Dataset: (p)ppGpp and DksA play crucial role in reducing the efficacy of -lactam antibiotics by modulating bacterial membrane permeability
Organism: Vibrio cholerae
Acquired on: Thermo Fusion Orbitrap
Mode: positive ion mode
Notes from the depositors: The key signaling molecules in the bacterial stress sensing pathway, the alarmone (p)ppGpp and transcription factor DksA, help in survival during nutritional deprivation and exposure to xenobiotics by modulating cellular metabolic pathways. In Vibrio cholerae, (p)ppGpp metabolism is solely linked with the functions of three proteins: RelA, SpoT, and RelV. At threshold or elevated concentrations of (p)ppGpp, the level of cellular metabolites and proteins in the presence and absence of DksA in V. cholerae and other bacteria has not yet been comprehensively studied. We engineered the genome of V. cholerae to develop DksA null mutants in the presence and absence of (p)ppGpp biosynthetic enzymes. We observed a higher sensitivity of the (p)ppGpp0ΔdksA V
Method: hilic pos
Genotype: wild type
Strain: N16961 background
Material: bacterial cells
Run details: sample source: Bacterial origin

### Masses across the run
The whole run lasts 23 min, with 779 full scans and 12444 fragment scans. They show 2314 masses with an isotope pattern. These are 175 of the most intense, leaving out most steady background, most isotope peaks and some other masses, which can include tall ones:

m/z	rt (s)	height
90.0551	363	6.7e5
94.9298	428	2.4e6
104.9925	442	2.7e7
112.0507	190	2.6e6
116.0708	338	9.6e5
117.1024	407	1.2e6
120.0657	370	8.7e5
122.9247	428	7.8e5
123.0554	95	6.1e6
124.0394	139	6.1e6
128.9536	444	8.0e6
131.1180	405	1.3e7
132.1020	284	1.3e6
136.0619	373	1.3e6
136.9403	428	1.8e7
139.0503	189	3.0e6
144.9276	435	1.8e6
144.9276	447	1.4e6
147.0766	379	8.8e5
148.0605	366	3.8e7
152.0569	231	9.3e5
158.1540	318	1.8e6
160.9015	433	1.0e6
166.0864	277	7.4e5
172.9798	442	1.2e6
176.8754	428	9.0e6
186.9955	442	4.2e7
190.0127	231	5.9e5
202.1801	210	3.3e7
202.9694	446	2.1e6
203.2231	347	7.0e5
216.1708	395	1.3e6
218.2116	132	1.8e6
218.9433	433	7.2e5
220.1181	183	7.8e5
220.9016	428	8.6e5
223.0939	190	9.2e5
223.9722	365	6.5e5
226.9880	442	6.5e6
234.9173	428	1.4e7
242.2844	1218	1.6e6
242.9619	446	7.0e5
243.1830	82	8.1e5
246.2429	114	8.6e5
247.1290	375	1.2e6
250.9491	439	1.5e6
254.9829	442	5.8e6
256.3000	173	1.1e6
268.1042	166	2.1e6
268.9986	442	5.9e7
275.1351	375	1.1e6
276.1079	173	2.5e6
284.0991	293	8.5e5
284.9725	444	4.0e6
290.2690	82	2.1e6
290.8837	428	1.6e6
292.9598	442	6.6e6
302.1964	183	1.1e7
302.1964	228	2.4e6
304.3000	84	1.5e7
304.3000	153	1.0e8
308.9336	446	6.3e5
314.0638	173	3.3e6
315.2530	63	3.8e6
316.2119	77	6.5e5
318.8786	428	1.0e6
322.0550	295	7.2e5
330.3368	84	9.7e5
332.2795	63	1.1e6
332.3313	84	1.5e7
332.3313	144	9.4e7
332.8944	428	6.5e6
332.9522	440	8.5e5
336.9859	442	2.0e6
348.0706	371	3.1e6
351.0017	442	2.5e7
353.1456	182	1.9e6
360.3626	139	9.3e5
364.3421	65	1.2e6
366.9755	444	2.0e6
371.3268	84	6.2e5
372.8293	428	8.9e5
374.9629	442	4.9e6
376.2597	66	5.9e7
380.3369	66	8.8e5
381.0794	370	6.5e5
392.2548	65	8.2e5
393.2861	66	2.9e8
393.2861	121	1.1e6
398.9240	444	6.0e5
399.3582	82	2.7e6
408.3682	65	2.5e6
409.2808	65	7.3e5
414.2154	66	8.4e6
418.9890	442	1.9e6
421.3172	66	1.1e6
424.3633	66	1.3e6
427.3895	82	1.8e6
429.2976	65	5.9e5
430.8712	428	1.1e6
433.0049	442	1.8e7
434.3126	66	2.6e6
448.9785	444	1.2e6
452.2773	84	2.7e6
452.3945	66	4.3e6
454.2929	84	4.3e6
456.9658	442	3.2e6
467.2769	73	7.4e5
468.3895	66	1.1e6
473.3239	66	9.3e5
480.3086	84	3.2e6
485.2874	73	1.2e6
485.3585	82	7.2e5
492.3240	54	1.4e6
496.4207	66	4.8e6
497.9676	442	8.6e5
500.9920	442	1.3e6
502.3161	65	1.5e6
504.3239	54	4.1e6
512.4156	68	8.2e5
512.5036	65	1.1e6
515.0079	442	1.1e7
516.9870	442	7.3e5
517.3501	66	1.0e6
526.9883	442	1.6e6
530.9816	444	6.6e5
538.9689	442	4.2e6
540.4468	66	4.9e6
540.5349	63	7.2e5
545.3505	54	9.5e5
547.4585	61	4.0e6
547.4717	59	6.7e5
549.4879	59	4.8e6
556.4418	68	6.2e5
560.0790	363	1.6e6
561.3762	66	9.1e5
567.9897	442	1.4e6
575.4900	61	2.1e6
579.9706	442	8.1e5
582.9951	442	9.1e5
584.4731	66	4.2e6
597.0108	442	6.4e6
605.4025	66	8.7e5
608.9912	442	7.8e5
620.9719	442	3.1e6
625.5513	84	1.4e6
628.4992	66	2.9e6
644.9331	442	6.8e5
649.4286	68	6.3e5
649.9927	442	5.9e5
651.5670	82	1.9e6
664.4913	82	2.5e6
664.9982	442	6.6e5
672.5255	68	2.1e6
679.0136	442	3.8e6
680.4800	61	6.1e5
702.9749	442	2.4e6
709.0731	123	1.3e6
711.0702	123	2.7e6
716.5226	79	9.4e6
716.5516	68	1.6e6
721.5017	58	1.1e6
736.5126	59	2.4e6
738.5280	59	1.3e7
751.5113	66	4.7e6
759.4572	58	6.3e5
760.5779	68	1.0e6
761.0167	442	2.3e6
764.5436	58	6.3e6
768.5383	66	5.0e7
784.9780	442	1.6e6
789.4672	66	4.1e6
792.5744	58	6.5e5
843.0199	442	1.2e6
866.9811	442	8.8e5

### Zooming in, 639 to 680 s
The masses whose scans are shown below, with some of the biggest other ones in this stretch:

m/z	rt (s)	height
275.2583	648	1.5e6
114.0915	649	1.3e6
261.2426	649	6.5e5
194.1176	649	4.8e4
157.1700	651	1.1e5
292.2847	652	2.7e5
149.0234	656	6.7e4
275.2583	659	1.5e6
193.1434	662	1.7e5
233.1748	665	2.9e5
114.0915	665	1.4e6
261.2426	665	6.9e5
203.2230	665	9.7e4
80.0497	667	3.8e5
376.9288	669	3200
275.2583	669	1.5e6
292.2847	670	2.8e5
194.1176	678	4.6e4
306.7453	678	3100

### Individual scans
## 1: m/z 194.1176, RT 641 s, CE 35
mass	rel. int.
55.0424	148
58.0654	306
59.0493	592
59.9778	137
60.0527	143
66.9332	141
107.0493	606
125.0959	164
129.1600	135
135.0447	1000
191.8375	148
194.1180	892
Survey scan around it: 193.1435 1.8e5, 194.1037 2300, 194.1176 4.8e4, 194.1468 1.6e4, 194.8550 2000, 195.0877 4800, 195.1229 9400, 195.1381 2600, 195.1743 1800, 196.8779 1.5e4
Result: The ion is C11H16NO2+. Estimated probability 1.00.
Peak assignments:
- m/z 194.1180 C11H16NO2+ precursor
- m/z 135.0447 C8H7O2+ loss of C3H9N
- m/z 125.0959 C8H13O+ loss of C3H3NO
- m/z 107.0493 C7H7O+ loss of C4H9NO
- m/z 59.0493 C3H7O+ loss of C8H9NO
- m/z 58.0654 C3H8N+ loss of C8H8O2
Ranked candidates for C11H16NO2 [M]+:
- (4-carboxyphenyl)methyl-trimethylazanium, C[N+](C)(C)Cc1ccc(C(=O)O)cc1 0.33
- not listed 0.67

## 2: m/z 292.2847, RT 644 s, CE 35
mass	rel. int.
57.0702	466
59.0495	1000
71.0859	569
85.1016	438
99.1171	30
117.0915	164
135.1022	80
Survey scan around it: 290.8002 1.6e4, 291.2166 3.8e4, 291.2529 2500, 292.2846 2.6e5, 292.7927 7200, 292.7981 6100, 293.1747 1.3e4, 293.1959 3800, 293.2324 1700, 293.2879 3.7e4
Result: Ion C16H38NO3+, likely [M+NH4]+ of C16H34O3; structure open. Estimated probability 0.95.
Peak assignments:
- m/z 135.1022 C6H15O3+ loss of C10H23N
- m/z 117.0915 C6H13O2+
- m/z 85.1016 C6H13+
- m/z 71.0859 C5H11+
- m/z 59.0495 C3H7O+
- m/z 57.0702 C4H9+

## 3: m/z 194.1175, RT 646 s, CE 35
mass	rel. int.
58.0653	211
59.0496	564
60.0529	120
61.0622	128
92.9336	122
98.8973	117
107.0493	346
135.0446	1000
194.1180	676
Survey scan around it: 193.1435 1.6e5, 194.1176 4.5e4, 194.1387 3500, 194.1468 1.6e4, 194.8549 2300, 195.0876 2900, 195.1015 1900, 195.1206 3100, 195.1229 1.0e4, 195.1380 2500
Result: The ion is C11H16NO2+. Estimated probability 1.00.
Peak assignments:
- m/z 194.1180 C11H16NO2+ precursor
- m/z 135.0446 C8H7O2+ loss of C3H9N
- m/z 107.0493 C7H7O+ loss of C4H9NO
- m/z 59.0496 C3H7O+ loss of C8H9NO
- m/z 58.0653 C3H8N+ loss of C8H8O2
Ranked candidates for C11H16NO2 [M]+:
- (4-carboxyphenyl)methyl-trimethylazanium, C[N+](C)(C)Cc1ccc(C(=O)O)cc1 0.33
- not listed 0.67

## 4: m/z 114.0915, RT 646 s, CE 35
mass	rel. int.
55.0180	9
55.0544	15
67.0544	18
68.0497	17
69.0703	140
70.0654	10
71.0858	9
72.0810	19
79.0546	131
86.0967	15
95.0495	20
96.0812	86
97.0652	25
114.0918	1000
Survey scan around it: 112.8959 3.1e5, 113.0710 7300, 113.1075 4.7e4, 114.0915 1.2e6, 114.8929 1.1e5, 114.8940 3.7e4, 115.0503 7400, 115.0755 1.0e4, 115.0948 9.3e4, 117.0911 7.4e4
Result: The ion is C6H12NO+. Estimated probability 1.00.
Peak assignments:
- m/z 114.0918 C6H12NO+ precursor
- m/z 97.0652 C6H9O+ loss of NH3
- m/z 96.0812 C6H10N+ loss of H2O
- m/z 86.0967 C5H12N+ loss of CO
- m/z 79.0546 C6H7+ loss of H2O + NH3
- m/z 72.0810 C4H10N+ loss of C2H2O
- m/z 71.0858 C5H11+ loss of HNCO
- m/z 70.0654 C4H8N+ loss of C2H4O
- m/z 69.0703 C5H9+ loss of CH3NO
- m/z 68.0497 C4H6N+ loss of C2H6O
- m/z 67.0544 C5H7+ loss of CH5NO
- m/z 55.0544 C4H7+ loss of C2H5NO
- m/z 55.0180 C3H3O+ loss of C3H9N

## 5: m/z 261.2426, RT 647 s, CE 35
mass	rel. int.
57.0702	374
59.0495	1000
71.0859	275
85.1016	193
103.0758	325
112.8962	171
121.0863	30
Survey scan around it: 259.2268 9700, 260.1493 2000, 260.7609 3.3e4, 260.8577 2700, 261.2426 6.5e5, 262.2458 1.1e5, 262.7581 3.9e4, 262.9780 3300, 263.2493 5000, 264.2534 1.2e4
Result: Ion C15H33O3+, likely [M+H]+ of C15H32O3; structure open. Estimated probability 0.97. Likely class: Organooxygen compounds.
Peak assignments:
- m/z 103.0758 C5H11O2+ loss of C10H22O
- m/z 85.1016 C6H13+ loss of C9H20O3
- m/z 71.0859 C5H11+ loss of C10H22O3
- m/z 59.0495 C3H7O+
- m/z 57.0702 C4H9+
Ranked candidates for C15H32O3 [M+H]+:
- 1-[2-(2-methoxyethoxy)ethoxy]decane, CCCCCCCCCCOCCOCCOC 0.45
- not listed 0.55

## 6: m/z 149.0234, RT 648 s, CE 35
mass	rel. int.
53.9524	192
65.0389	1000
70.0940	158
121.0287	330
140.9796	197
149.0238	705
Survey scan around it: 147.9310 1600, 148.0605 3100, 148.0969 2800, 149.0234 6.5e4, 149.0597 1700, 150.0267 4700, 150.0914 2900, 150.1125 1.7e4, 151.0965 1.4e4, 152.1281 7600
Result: The ion is C8H5O3+. Estimated probability 1.00.
Peak assignments:
- m/z 149.0238 C8H5O3+ precursor
- m/z 121.0287 C7H5O2+ loss of CO
- m/z 65.0389 C5H5+ loss of C3O3

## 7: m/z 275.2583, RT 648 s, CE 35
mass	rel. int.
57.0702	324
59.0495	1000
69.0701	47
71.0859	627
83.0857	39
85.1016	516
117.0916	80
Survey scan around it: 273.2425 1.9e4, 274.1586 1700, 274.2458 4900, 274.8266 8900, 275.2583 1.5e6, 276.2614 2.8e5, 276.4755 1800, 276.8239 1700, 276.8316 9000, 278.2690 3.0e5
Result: Ion C16H35O3+, likely [M+H]+ of C16H34O3; structure open. Estimated probability 0.99.
Peak assignments:
- m/z 117.0916 C6H13O2+ loss of C10H22O
- m/z 85.1016 C6H13+ loss of C10H22O3
- m/z 71.0859 C5H11+
- m/z 69.0701 C5H9+
- m/z 59.0495 C3H7O+
- m/z 57.0702 C4H9+
Ranked candidates for C16H34O3 [M+H]+:
- 1-(1-decoxypropan-2-yloxy)propan-2-ol, CCCCCCCCCCOCC(C)OCC(C)O 0.11
- CC(C)CCCC(C)CCOCC(C)OCC(C)O (in silico) 0.08
- not listed 0.81

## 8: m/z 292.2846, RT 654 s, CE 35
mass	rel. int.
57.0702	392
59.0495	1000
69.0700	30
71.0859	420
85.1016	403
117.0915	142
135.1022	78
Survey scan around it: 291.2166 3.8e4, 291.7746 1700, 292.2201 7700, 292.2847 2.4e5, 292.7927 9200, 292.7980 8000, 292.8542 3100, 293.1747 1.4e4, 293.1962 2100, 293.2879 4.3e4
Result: Ion C16H38NO3+, likely [M+NH4]+ of C16H34O3; structure open. Estimated probability 0.95.
Peak assignments:
- m/z 135.1022 C6H15O3+ loss of C10H23N
- m/z 117.0915 C6H13O2+
- m/z 85.1016 C6H13+
- m/z 71.0859 C5H11+
- m/z 59.0495 C3H7O+
- m/z 57.0702 C4H9+

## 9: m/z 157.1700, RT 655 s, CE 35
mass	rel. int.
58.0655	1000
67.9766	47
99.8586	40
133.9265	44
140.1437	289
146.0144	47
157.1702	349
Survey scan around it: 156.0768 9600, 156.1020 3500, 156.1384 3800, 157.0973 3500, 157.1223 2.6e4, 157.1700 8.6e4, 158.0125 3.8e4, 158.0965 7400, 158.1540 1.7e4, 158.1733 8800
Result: Ion C9H21N2+, likely [M+H]+ of C9H20N2; structure open. Estimated probability 0.87.
Peak assignments:
- m/z 157.1702 C9H21N2+ precursor
- m/z 140.1437 C9H18N+ loss of NH3
- m/z 58.0655 C3H8N+ loss of C6H13N

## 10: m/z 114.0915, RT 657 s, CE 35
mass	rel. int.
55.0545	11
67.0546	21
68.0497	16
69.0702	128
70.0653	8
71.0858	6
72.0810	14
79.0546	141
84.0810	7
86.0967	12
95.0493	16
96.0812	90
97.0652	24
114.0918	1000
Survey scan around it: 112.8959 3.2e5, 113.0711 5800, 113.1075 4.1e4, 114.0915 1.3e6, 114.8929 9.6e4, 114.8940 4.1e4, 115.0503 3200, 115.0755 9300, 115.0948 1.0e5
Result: The ion is C6H12NO+. Estimated probability 1.00.
Peak assignments:
- m/z 114.0918 C6H12NO+ precursor
- m/z 97.0652 C6H9O+ loss of NH3
- m/z 96.0812 C6H10N+ loss of H2O
- m/z 86.0967 C5H12N+ loss of CO
- m/z 84.0810 C5H10N+ loss of CH2O
- m/z 79.0546 C6H7+ loss of H2O + NH3
- m/z 72.0810 C4H10N+ loss of C2H2O
- m/z 71.0858 C5H11+ loss of HNCO
- m/z 70.0653 C4H8N+ loss of C2H4O
- m/z 69.0702 C5H9+ loss of CH3NO
- m/z 68.0497 C4H6N+ loss of C2H6O
- m/z 67.0546 C5H7+ loss of CH5NO
- m/z 55.0545 C4H7+ loss of C2H5NO

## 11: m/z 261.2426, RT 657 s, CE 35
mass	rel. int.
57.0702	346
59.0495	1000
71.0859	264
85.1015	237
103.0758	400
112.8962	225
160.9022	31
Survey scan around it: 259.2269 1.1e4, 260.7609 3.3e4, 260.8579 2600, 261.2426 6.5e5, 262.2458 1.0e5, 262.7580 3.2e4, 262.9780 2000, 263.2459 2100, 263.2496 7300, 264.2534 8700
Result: Ion C15H33O3+, likely [M+H]+ of C15H32O3; structure open. Estimated probability 0.97. Likely class: Organooxygen compounds.
Peak assignments:
- m/z 103.0758 C5H11O2+ loss of C10H22O
- m/z 85.1015 C6H13+ loss of C9H20O3
- m/z 71.0859 C5H11+ loss of C10H22O3
- m/z 59.0495 C3H7O+
- m/z 57.0702 C4H9+
Ranked candidates for C15H32O3 [M+H]+:
- 1-[2-(2-methoxyethoxy)ethoxy]decane, CCCCCCCCCCOCCOCCOC 0.45
- not listed 0.55

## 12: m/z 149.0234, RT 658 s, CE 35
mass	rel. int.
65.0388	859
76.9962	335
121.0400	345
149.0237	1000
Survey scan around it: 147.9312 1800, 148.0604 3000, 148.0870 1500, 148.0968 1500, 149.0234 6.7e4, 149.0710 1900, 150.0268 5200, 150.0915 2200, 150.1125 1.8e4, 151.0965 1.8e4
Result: The ion is C8H5O3+. Estimated probability 0.96.
Peak assignments:
- m/z 149.0237 C8H5O3+ precursor
- m/z 65.0388 C5H5+ loss of C3O3

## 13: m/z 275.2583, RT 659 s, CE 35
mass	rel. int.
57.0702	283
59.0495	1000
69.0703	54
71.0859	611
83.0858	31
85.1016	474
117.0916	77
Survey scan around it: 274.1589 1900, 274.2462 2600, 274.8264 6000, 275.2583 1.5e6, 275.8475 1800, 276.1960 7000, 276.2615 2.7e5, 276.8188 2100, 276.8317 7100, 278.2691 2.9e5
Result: Ion C16H35O3+, likely [M+H]+ of C16H34O3; structure open. Estimated probability 0.99.
Peak assignments:
- m/z 117.0916 C6H13O2+ loss of C10H22O
- m/z 85.1016 C6H13+ loss of C10H22O3
- m/z 71.0859 C5H11+
- m/z 69.0703 C5H9+
- m/z 59.0495 C3H7O+
- m/z 57.0702 C4H9+
Ranked candidates for C16H34O3 [M+H]+:
- 1-(1-decoxypropan-2-yloxy)propan-2-ol, CCCCCCCCCCOCC(C)OCC(C)O 0.11
- CC(C)CCCC(C)CCOCC(C)OCC(C)O (in silico) 0.08
- not listed 0.81

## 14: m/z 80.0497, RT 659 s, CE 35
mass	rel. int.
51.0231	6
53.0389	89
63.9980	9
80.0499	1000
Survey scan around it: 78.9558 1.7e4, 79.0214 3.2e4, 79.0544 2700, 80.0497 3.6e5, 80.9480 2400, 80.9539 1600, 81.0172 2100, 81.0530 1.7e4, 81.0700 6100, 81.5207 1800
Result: The ion is C5H6N+. May be an in-source fragment. Estimated probability 1.00.
Peak assignments:
- m/z 80.0499 C5H6N+ precursor
- m/z 53.0389 C4H5+ loss of HCN
- m/z 51.0231 C4H3+ loss of CH3N

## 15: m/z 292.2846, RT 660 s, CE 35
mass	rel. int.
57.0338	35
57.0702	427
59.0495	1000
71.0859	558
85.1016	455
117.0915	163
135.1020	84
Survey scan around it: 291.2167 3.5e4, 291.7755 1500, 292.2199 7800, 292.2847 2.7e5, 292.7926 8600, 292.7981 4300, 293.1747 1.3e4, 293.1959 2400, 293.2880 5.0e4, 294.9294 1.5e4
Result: Ion C16H38NO3+, likely [M+NH4]+ of C16H34O3; structure open. Estimated probability 0.95.
Peak assignments:
- m/z 135.1020 C6H15O3+ loss of C10H23N
- m/z 117.0915 C6H13O2+
- m/z 85.1016 C6H13+
- m/z 71.0859 C5H11+
- m/z 59.0495 C3H7O+
- m/z 57.0702 C4H9+

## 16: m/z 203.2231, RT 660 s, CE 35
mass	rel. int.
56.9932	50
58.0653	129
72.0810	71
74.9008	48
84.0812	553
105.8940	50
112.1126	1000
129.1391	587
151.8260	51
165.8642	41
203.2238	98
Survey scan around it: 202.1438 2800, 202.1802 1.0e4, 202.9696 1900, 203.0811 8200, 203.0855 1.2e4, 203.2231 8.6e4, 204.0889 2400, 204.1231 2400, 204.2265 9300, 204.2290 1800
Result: Putatively Spermine (C10H26N4, [M+H]+): C(CN)CNCCCCNCCCN. Class: Organonitrogen compounds.
Peak assignments:
- m/z 203.2238 C10H27N4+ precursor
- m/z 129.1391 C7H17N2+ (*CCCCNCCCN)
- m/z 84.0812 C5H10N+
- m/z 72.0810 C4H10N+ loss of C6H17N3
- m/z 58.0653 C3H8N+ loss of C7H19N3

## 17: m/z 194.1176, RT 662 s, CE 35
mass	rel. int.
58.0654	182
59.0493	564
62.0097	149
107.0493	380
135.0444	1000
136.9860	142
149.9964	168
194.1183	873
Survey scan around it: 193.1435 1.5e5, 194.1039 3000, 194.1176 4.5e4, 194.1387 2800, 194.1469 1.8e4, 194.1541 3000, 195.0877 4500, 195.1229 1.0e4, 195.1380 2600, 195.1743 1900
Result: The ion is C11H16NO2+. Estimated probability 1.00.
Peak assignments:
- m/z 194.1183 C11H16NO2+ precursor
- m/z 135.0444 C8H7O2+ loss of C3H9N
- m/z 107.0493 C7H7O+ loss of C4H9NO
- m/z 59.0493 C3H7O+ loss of C8H9NO
- m/z 58.0654 C3H8N+ loss of C8H8O2
Ranked candidates for C11H16NO2 [M]+:
- (4-carboxyphenyl)methyl-trimethylazanium, C[N+](C)(C)Cc1ccc(C(=O)O)cc1 0.33
- not listed 0.67

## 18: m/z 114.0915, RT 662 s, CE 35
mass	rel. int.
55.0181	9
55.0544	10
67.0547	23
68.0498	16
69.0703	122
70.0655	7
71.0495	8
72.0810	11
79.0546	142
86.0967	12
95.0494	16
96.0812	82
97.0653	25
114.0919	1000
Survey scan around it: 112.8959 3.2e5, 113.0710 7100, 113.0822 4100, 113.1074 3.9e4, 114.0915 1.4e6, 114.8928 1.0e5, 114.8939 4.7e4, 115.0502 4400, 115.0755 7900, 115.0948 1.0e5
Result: The ion is C6H12NO+. Estimated probability 1.00.
Peak assignments:
- m/z 114.0919 C6H12NO+ precursor
- m/z 97.0653 C6H9O+ loss of NH3
- m/z 96.0812 C6H10N+ loss of H2O
- m/z 86.0967 C5H12N+ loss of CO
- m/z 79.0546 C6H7+ loss of H2O + NH3
- m/z 72.0810 C4H10N+ loss of C2H2O
- m/z 71.0495 C4H7O+ loss of C2H5N
- m/z 70.0655 C4H8N+ loss of C2H4O
- m/z 69.0703 C5H9+ loss of CH3NO
- m/z 68.0498 C4H6N+ loss of C2H6O
- m/z 67.0547 C5H7+ loss of CH5NO
- m/z 55.0544 C4H7+ loss of C2H5NO
- m/z 55.0181 C3H3O+ loss of C3H9N

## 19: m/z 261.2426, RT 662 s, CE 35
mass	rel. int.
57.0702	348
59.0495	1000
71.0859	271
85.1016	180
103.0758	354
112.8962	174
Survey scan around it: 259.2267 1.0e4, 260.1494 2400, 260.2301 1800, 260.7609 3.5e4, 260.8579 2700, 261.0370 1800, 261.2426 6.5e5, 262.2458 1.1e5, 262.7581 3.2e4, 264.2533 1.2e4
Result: Ion C15H33O3+, likely [M+H]+ of C15H32O3; structure open. Estimated probability 0.97. Likely class: Organooxygen compounds.
Peak assignments:
- m/z 103.0758 C5H11O2+ loss of C10H22O
- m/z 85.1016 C6H13+ loss of C9H20O3
- m/z 71.0859 C5H11+ loss of C10H22O3
- m/z 59.0495 C3H7O+
- m/z 57.0702 C4H9+
Ranked candidates for C15H32O3 [M+H]+:
- 1-[2-(2-methoxyethoxy)ethoxy]decane, CCCCCCCCCCOCCOCCOC 0.45
- not listed 0.55

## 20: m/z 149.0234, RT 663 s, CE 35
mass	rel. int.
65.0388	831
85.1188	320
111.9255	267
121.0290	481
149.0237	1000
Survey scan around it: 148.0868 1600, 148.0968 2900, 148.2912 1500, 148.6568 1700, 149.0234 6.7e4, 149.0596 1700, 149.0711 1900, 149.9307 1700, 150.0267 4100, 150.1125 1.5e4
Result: The ion is C8H5O3+. Estimated probability 1.00.
Peak assignments:
- m/z 149.0237 C8H5O3+ precursor
- m/z 121.0290 C7H5O2+ loss of CO
- m/z 65.0388 C5H5+ loss of C3O3

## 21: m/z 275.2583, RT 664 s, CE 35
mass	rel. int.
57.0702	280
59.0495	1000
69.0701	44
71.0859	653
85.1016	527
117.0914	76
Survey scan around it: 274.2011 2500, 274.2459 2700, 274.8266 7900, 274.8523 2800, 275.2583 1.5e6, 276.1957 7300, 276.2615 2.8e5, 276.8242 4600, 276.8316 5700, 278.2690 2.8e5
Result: Ion C16H35O3+, likely [M+H]+ of C16H34O3; structure open. Estimated probability 0.99.
Peak assignments:
- m/z 117.0914 C6H13O2+ loss of C10H22O
- m/z 85.1016 C6H13+ loss of C10H22O3
- m/z 71.0859 C5H11+
- m/z 69.0701 C5H9+
- m/z 59.0495 C3H7O+
- m/z 57.0702 C4H9+
Ranked candidates for C16H34O3 [M+H]+:
- 1-(1-decoxypropan-2-yloxy)propan-2-ol, CCCCCCCCCCOCC(C)OCC(C)O 0.11
- CC(C)CCCC(C)CCOCC(C)OCC(C)O (in silico) 0.08
- not listed 0.81

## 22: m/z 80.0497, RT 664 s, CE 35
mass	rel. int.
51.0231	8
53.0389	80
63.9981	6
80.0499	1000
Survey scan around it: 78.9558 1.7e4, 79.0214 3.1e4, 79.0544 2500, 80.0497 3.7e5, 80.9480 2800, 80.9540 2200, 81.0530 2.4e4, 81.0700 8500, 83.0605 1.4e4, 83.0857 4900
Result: The ion is C5H6N+. Estimated probability 1.00.
Peak assignments:
- m/z 80.0499 C5H6N+ precursor
- m/z 53.0389 C4H5+ loss of HCN
- m/z 51.0231 C4H3+ loss of CH3N

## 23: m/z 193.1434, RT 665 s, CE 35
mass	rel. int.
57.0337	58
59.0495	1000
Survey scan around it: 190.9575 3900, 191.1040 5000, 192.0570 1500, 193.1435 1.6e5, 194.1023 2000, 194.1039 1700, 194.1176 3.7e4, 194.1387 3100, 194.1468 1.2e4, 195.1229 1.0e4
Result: The ion is C9H21O4+. Estimated probability 0.93.
Peak assignments:
- m/z 59.0495 C3H7O+ loss of C6H14O3
- m/z 57.0337 C3H5O+
Ranked candidates for C9H20O4 [M+H]+:
- 2-[2-(2-hydroxypropoxy)propoxy]propan-1-ol, CC(O)COC(C)COC(C)CO 0.26
- CC(CO)OCCCOCCCO (in silico) 0.04
- CCOCCC(OCC)OCCO (in silico) 0.03
- not listed 0.67

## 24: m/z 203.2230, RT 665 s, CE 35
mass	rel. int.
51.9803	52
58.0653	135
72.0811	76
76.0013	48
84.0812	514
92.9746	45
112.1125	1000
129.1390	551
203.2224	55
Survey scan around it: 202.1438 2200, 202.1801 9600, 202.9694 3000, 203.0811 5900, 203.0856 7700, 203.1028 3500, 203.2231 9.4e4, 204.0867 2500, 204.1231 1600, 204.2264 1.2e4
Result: Putatively Spermine (C10H26N4, [M+H]+): NCCCNCCCCNCCCN. (Organic nitrogen compounds / Organonitrogen compounds).
Peak assignments:
- m/z 203.2224 C10H27N4+ precursor
- m/z 129.1390 C7H17N2+ (*CCCCNCCCN)
- m/z 84.0812 C5H10N+
- m/z 72.0811 C4H10N+ loss of C6H17N3
- m/z 58.0653 C3H8N+ loss of C7H19N3

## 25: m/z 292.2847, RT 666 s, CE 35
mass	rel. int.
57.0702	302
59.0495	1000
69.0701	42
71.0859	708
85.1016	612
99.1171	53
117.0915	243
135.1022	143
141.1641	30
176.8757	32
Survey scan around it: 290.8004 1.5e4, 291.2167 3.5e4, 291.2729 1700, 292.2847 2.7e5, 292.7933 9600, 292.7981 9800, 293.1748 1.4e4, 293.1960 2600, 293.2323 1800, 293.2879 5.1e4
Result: Ion C16H38NO3+, likely [M+NH4]+ of C16H34O3; structure open. Estimated probability 0.95.
Peak assignments:
- m/z 135.1022 C6H15O3+ loss of C10H23N
- m/z 117.0915 C6H13O2+
- m/z 99.1171 C7H15+
- m/z 85.1016 C6H13+
- m/z 71.0859 C5H11+
- m/z 69.0701 C5H9+
- m/z 59.0495 C3H7O+
- m/z 57.0702 C4H9+

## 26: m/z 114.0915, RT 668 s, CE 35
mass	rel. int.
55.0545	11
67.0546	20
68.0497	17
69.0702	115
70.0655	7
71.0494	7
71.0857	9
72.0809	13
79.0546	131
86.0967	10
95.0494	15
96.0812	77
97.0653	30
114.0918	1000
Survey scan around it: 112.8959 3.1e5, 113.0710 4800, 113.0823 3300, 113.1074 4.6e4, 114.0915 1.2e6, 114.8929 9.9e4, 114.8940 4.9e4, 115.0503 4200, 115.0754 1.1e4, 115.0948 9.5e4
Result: The ion is C6H12NO+. Estimated probability 1.00.
Peak assignments:
- m/z 114.0918 C6H12NO+ precursor
- m/z 97.0653 C6H9O+ loss of NH3
- m/z 96.0812 C6H10N+ loss of H2O
- m/z 86.0967 C5H12N+ loss of CO
- m/z 79.0546 C6H7+ loss of H2O + NH3
- m/z 72.0809 C4H10N+ loss of C2H2O
- m/z 71.0857 C5H11+ loss of HNCO
- m/z 71.0494 C4H7O+ loss of C2H5N
- m/z 70.0655 C4H8N+ loss of C2H4O
- m/z 69.0702 C5H9+ loss of CH3NO
- m/z 68.0497 C4H6N+ loss of C2H6O
- m/z 67.0546 C5H7+ loss of CH5NO
- m/z 55.0545 C4H7+ loss of C2H5NO

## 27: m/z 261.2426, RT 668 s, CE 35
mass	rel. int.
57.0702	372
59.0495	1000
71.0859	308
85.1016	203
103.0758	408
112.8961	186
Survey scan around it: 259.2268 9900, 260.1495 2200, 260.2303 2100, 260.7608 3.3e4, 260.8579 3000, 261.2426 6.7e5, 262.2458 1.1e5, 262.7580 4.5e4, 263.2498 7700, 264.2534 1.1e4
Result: Ion C15H33O3+, likely [M+H]+ of C15H32O3; structure open. Estimated probability 0.97. Likely class: Organooxygen compounds.
Peak assignments:
- m/z 103.0758 C5H11O2+ loss of C10H22O
- m/z 85.1016 C6H13+ loss of C9H20O3
- m/z 71.0859 C5H11+ loss of C10H22O3
- m/z 59.0495 C3H7O+
- m/z 57.0702 C4H9+
Ranked candidates for C15H32O3 [M+H]+:
- 1-[2-(2-methoxyethoxy)ethoxy]decane, CCCCCCCCCCOCCOCCOC 0.45
- not listed 0.55

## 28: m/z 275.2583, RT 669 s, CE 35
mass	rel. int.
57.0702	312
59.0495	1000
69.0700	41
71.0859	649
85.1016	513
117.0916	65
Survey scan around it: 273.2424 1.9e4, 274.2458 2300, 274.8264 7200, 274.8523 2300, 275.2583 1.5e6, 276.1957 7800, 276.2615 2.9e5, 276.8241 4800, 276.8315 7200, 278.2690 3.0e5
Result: Ion C16H35O3+, likely [M+H]+ of C16H34O3; structure open. Estimated probability 0.99.
Peak assignments:
- m/z 117.0916 C6H13O2+ loss of C10H22O
- m/z 85.1016 C6H13+ loss of C10H22O3
- m/z 71.0859 C5H11+
- m/z 69.0700 C5H9+
- m/z 59.0495 C3H7O+
- m/z 57.0702 C4H9+
Ranked candidates for C16H34O3 [M+H]+:
- 1-(1-decoxypropan-2-yloxy)propan-2-ol, CCCCCCCCCCOCC(C)OCC(C)O 0.11
- CC(C)CCCC(C)CCOCC(C)OCC(C)O (in silico) 0.08
- not listed 0.81

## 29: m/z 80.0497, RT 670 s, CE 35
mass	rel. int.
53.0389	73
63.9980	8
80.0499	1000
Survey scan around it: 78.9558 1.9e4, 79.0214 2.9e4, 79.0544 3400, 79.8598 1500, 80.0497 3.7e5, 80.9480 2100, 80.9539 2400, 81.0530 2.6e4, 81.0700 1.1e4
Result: The ion is C5H6N+. Estimated probability 0.98.
Peak assignments:
- m/z 80.0499 C5H6N+ precursor
- m/z 53.0389 C4H5+ loss of HCN

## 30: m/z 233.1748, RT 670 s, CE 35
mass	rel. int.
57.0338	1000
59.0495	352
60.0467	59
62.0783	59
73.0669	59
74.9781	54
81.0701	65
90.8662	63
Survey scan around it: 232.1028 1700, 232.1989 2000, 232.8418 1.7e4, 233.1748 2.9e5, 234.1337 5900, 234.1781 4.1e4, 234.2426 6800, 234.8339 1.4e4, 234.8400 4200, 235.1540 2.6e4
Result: The ion is C12H25O4+. Estimated probability 0.98.
Peak assignments:
- m/z 81.0701 C6H9+
- m/z 59.0495 C3H7O+ loss of C9H18O3
- m/z 57.0338 C3H5O+ loss of C9H20O3
Ranked candidates:
- C=CCOCC(C)OCC(C)OCC(C)O as [M+H]+ 0.05
- Tetrapropylene glycol, CC(O)COC(C)COC(C)COC(C)CO as [M+H-H2O]+ 0.05
- not listed 0.90

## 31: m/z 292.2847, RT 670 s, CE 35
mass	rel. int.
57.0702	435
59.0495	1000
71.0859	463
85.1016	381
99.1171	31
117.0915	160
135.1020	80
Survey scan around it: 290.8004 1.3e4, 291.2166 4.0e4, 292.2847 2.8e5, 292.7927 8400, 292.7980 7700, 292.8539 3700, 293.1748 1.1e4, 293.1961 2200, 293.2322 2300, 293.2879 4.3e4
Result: Ion C16H38NO3+, likely [M+NH4]+ of C16H34O3; structure open. Estimated probability 0.95.
Peak assignments:
- m/z 135.1020 C6H15O3+ loss of C10H23N
- m/z 117.0915 C6H13O2+
- m/z 85.1016 C6H13+
- m/z 71.0859 C5H11+
- m/z 59.0495 C3H7O+
- m/z 57.0702 C4H9+

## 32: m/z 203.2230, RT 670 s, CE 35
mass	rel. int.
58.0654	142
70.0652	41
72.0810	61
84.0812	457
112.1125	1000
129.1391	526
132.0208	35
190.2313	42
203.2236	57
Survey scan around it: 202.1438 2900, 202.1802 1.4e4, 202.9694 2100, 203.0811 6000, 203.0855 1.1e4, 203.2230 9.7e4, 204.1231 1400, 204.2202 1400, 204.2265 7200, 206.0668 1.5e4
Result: Putatively Spermine (C10H26N4, [M+H]+): NCCCNCCCCNCCCN. (Organic nitrogen compounds / Organonitrogen compounds).
Peak assignments:
- m/z 203.2236 C10H27N4+ precursor
- m/z 129.1391 C7H17N2+ (*CCCCNCCCN)
- m/z 84.0812 C5H10N+
- m/z 72.0810 C4H10N+ loss of C6H17N3
- m/z 70.0652 C4H8N+
- m/z 58.0654 C3H8N+ loss of C7H19N3

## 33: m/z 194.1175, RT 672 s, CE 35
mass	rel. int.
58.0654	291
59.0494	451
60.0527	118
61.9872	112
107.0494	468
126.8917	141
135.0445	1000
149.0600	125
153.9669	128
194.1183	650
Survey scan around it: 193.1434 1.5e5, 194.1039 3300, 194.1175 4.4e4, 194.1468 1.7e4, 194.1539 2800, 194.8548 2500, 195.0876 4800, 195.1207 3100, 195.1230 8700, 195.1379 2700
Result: The ion is C11H16NO2+. Estimated probability 1.00.
Peak assignments:
- m/z 194.1183 C11H16NO2+ precursor
- m/z 149.0600 C9H9O2+ loss of C2H7N
- m/z 135.0445 C8H7O2+ loss of C3H9N
- m/z 107.0494 C7H7O+ loss of C4H9NO
- m/z 59.0494 C3H7O+ loss of C8H9NO
- m/z 58.0654 C3H8N+ loss of C8H8O2
Ranked candidates for C11H16NO2 [M]+:
- (4-carboxyphenyl)methyl-trimethylazanium, C[N+](C)(C)Cc1ccc(C(=O)O)cc1 0.33
- not listed 0.67

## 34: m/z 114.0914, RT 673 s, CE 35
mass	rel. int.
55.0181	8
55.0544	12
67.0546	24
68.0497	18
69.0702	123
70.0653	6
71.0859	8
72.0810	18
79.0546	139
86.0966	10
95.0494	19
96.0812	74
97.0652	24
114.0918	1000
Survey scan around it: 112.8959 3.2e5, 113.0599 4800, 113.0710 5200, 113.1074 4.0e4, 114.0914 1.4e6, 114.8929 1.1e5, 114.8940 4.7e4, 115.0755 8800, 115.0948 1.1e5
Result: The ion is C6H12NO+. Estimated probability 1.00.
Peak assignments:
- m/z 114.0918 C6H12NO+ precursor
- m/z 97.0652 C6H9O+ loss of NH3
- m/z 96.0812 C6H10N+ loss of H2O
- m/z 86.0966 C5H12N+ loss of CO
- m/z 79.0546 C6H7+ loss of H2O + NH3
- m/z 72.0810 C4H10N+ loss of C2H2O
- m/z 71.0859 C5H11+ loss of HNCO
- m/z 70.0653 C4H8N+ loss of C2H4O
- m/z 69.0702 C5H9+ loss of CH3NO
- m/z 68.0497 C4H6N+ loss of C2H6O
- m/z 67.0546 C5H7+ loss of CH5NO
- m/z 55.0544 C4H7+ loss of C2H5NO
- m/z 55.0181 C3H3O+ loss of C3H9N

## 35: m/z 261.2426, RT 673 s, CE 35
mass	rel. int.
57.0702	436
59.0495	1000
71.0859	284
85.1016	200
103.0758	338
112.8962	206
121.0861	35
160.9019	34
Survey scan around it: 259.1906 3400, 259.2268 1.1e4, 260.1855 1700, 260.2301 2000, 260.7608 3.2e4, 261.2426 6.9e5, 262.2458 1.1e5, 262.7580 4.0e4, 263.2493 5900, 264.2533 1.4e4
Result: Ion C15H33O3+, likely [M+H]+ of C15H32O3; structure open. Estimated probability 0.97. Likely class: Organooxygen compounds.
Peak assignments:
- m/z 103.0758 C5H11O2+ loss of C10H22O
- m/z 85.1016 C6H13+ loss of C9H20O3
- m/z 71.0859 C5H11+ loss of C10H22O3
- m/z 59.0495 C3H7O+
- m/z 57.0702 C4H9+
Ranked candidates for C15H32O3 [M+H]+:
- 1-[2-(2-methoxyethoxy)ethoxy]decane, CCCCCCCCCCOCCOCCOC 0.45
- not listed 0.55

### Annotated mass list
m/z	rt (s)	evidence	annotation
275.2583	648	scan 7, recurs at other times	probably C16H34O3 [M+H]+ (perhaps background, or a peak's tail)
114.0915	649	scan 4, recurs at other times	C6H12NO+ (perhaps background, or a peak's tail)
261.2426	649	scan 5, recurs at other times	probably C15H32O3 [M+H]+ (perhaps background, or a peak's tail)
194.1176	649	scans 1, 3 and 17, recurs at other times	C11H16NO2+ (perhaps background, or a peak's tail)
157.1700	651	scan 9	probably C9H20N2 [M+H]+
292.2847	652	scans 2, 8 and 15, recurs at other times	probably C16H34O3 [M+NH4]+ (perhaps background, or a peak's tail)
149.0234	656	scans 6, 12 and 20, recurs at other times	C8H5O3+ (perhaps background, or a peak's tail)
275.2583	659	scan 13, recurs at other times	probably C16H34O3 [M+H]+ (perhaps background, or a peak's tail)
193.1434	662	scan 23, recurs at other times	C9H21O4+ (perhaps background, or a peak's tail)
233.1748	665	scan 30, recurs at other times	C12H25O4+ (perhaps background, or a peak's tail)
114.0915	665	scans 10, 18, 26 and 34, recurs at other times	C6H12NO+ (perhaps background, or a peak's tail)
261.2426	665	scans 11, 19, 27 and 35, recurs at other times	probably C15H32O3 [M+H]+ (perhaps background, or a peak's tail)
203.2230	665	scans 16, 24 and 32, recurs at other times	putatively Spermine, C10H26N4 [M+H]+ (perhaps background, or a peak's tail)
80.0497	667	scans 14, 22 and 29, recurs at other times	C5H6N+ (perhaps background, or a peak's tail)
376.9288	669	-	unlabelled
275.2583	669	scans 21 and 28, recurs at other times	probably C16H34O3 [M+H]+ (perhaps background, or a peak's tail)
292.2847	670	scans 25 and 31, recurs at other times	probably C16H34O3 [M+NH4]+ (perhaps background, or a peak's tail)
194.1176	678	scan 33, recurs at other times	C11H16NO2+ (perhaps background, or a peak's tail)
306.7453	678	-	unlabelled